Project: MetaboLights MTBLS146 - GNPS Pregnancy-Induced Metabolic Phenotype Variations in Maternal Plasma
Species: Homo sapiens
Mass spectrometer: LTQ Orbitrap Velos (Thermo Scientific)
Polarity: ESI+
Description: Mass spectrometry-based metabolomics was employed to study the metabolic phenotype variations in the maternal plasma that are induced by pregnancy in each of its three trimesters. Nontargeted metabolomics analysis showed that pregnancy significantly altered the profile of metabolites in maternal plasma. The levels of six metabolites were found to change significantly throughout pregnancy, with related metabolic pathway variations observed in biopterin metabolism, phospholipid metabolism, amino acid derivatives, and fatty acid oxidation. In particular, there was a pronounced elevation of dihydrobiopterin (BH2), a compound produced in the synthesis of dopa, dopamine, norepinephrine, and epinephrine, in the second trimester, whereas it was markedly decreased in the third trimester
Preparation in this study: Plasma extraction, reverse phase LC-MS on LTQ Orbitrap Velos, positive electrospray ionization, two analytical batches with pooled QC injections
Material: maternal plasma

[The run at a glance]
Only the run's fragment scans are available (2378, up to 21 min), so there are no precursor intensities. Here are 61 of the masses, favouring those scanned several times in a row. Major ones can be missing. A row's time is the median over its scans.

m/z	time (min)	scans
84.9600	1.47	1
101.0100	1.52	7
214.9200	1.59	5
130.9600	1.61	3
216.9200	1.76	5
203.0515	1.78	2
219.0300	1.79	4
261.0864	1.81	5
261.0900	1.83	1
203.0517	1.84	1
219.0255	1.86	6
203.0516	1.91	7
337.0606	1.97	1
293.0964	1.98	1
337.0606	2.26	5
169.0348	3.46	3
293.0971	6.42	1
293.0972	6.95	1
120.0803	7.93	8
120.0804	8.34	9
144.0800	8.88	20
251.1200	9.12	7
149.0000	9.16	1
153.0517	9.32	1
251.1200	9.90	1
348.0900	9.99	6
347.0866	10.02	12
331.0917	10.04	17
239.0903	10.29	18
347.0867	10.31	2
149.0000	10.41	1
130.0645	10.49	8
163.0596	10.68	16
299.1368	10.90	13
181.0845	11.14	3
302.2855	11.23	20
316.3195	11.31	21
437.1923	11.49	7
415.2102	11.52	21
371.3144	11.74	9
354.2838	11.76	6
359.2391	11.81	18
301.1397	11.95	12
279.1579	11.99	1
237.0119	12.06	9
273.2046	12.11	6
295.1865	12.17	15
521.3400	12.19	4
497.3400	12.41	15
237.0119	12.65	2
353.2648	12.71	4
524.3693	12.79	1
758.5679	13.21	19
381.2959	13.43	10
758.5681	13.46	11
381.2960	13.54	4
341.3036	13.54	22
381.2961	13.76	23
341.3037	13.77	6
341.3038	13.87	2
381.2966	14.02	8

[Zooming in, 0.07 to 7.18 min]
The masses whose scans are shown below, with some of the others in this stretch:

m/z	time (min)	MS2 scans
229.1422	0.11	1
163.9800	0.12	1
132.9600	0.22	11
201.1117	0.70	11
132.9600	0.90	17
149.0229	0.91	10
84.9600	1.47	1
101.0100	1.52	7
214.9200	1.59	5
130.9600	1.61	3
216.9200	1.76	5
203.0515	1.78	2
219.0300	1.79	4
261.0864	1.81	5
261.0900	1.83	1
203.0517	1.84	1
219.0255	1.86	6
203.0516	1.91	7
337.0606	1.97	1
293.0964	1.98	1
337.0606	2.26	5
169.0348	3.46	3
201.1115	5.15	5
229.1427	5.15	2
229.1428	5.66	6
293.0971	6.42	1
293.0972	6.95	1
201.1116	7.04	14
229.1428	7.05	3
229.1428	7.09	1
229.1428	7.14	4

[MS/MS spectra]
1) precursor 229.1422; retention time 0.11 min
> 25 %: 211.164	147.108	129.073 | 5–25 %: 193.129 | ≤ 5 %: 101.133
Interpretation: Ion formula C12H21O4+; adduct and structure open. This scan alone may not settle the call. Some main peaks are unassigned, so the spectrum may be mixed.

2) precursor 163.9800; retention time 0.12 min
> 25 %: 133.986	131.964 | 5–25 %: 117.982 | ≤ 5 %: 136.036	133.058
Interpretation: Likely inorganic or metal-containing ion. This scan alone may not settle the call.

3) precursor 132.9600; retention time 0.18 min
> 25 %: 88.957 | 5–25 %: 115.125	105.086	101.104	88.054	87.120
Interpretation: Likely inorganic or metal-containing ion. This scan alone may not settle the call.

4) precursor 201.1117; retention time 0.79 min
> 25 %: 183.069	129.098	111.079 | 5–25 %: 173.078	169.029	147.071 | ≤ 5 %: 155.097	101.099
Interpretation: Ion formula probably C10H17O4+. This scan alone may not settle the call. Some main peaks are unassigned, so the spectrum may be mixed.

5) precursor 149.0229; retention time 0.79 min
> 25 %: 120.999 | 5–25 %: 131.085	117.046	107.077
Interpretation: Ion formula probably C8H5O3+. This scan alone may not settle the call. Some main peaks are unassigned, so the spectrum may be mixed.

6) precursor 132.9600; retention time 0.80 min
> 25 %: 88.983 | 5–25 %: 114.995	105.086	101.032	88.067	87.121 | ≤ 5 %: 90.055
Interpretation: Likely inorganic or metal-containing ion. This scan alone may not settle the call.

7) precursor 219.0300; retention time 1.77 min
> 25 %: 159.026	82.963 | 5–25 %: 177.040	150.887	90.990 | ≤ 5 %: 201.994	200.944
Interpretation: Likely inorganic or metal-containing ion. This scan alone may not settle the call.

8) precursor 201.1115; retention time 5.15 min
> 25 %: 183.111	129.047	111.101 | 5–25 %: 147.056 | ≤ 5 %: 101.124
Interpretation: Ion formula probably C10H17O4+. This scan alone may not settle the call. Some main peaks are unassigned, so the spectrum may be mixed.

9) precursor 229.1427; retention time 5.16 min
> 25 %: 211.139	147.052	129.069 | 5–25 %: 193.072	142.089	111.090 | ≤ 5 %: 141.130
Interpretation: Ion formula C12H21O4+; adduct and structure open. This scan alone may not settle the call. Some main peaks are unassigned, so the spectrum may be mixed.

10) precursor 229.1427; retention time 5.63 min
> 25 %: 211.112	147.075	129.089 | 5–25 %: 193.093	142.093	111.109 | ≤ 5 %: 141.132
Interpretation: Ion formula probably C12H21O4+. This scan alone may not settle the call. Some main peaks are unassigned, so the spectrum may be mixed.

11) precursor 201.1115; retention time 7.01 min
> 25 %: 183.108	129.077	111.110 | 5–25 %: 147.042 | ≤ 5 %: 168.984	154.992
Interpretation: Ion formula probably C10H17O4+. This scan alone may not settle the call. Some main peaks are unassigned, so the spectrum may be mixed.

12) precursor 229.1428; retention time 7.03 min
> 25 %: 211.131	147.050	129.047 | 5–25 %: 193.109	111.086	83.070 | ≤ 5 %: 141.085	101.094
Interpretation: Ion C12H21O4+, likely [M+H]+ of C12H20O4; structure open. This scan alone may not settle the call.
Annotated peaks:
- 211.131 C12H19O3+ (loss of H2O)

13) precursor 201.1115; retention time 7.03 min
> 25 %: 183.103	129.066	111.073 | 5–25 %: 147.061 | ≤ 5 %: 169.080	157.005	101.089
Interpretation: Ion formula probably C10H17O4+. This scan alone may not settle the call. Some main peaks are unassigned, so the spectrum may be mixed.

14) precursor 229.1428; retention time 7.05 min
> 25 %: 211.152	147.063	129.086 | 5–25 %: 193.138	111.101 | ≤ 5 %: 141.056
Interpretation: Ion formula probably C12H21O4+. This scan alone may not settle the call. Some main peaks are unassigned, so the spectrum may be mixed.

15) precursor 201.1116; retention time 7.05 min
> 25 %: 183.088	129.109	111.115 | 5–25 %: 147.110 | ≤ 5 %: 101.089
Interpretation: Ion formula probably C10H17O4+. This scan alone may not settle the call. Some main peaks are unassigned, so the spectrum may be mixed.

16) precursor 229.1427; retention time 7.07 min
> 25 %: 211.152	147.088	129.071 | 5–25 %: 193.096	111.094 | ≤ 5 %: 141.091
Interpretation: Ion formula probably C12H21O4+. This scan alone may not settle the call. Some main peaks are unassigned, so the spectrum may be mixed.

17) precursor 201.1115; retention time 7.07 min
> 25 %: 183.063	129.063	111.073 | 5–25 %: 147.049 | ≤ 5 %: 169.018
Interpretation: Ion formula probably C10H17O4+. This scan alone may not settle the call. Some main peaks are unassigned, so the spectrum may be mixed.

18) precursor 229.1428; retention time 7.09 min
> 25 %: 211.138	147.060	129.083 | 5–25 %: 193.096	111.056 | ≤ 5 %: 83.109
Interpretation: Ion formula probably C12H21O4+. This scan alone may not settle the call. Some main peaks are unassigned, so the spectrum may be mixed.

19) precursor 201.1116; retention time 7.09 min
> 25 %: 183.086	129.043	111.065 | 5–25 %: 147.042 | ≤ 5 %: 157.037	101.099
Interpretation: Ion formula probably C10H17O4+. This scan alone may not settle the call. Some main peaks are unassigned, so the spectrum may be mixed.

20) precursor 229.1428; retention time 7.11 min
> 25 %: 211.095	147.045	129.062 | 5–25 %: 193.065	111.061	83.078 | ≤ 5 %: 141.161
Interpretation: Ion formula probably C12H21O4+. This scan alone may not settle the call. Some main peaks are unassigned, so the spectrum may be mixed.

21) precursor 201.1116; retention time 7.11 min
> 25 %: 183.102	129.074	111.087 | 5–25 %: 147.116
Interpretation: Ion formula probably C10H17O4+. This scan alone may not settle the call. Some main peaks are unassigned, so the spectrum may be mixed.

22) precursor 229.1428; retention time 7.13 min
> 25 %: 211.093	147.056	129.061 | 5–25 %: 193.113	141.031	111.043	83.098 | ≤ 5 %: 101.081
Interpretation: Ion formula C12H21O4+; adduct and structure open. This scan alone may not settle the call. Some main peaks are unassigned, so the spectrum may be mixed.

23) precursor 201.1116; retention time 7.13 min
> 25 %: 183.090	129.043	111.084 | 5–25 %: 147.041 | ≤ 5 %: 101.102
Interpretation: Ion formula probably C10H17O4+. This scan alone may not settle the call. Some main peaks are unassigned, so the spectrum may be mixed.

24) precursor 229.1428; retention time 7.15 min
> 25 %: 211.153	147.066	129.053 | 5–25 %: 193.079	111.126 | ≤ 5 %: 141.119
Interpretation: Ion formula probably C12H21O4+. This scan alone may not settle the call. Some main peaks are unassigned, so the spectrum may be mixed.

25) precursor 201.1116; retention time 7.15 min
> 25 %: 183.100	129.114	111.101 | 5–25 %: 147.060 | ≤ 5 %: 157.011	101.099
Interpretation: Ion formula probably C10H17O4+. This scan alone may not settle the call.

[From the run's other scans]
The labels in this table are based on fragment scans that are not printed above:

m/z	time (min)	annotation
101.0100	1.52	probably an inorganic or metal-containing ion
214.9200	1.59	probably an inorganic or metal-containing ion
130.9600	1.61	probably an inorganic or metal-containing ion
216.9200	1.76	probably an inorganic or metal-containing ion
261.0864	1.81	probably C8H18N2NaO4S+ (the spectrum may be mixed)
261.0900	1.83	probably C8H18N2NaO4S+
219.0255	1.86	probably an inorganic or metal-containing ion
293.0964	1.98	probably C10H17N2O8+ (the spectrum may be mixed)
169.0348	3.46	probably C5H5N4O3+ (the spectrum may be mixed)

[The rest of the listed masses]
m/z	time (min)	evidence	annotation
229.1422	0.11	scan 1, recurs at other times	probably C12H21O4+ (the spectrum may be mixed) (perhaps background, or a peak's tail)
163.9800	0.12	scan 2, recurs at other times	probably an inorganic or metal-containing ion (perhaps background, or a peak's tail)
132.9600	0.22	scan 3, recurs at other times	probably an inorganic or metal-containing ion (perhaps background, or a peak's tail)
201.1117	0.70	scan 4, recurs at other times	tentatively C10H17O4+ (the spectrum may be mixed) (perhaps background, or a peak's tail)
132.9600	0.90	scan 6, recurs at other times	probably an inorganic or metal-containing ion (perhaps background, or a peak's tail)
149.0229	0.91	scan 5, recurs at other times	tentatively C8H5O3+ (the spectrum may be mixed) (perhaps background, or a peak's tail)
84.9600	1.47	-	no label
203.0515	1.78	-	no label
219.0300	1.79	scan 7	probably an inorganic or metal-containing ion
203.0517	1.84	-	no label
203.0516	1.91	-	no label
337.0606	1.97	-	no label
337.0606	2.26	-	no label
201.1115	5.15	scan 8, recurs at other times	tentatively C10H17O4+ (the spectrum may be mixed) (perhaps background, or a peak's tail)
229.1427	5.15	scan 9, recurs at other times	probably C12H21O4+ (the spectrum may be mixed) (perhaps background, or a peak's tail)
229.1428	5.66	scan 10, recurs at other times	tentatively C12H21O4+ (the spectrum may be mixed) (perhaps background, or a peak's tail)
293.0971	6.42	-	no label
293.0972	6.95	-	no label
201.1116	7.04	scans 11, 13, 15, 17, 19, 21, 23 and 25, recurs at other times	tentatively C10H17O4+ (the spectrum may be mixed) (perhaps background, or a peak's tail)
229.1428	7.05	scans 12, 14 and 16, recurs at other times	probably C12H20O4 [M+H]+ (perhaps background, or a peak's tail)
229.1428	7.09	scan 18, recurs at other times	tentatively C12H21O4+ (the spectrum may be mixed) (perhaps background, or a peak's tail)
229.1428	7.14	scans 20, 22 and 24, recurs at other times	tentatively C12H21O4+ (the spectrum may be mixed) (perhaps background, or a peak's tail)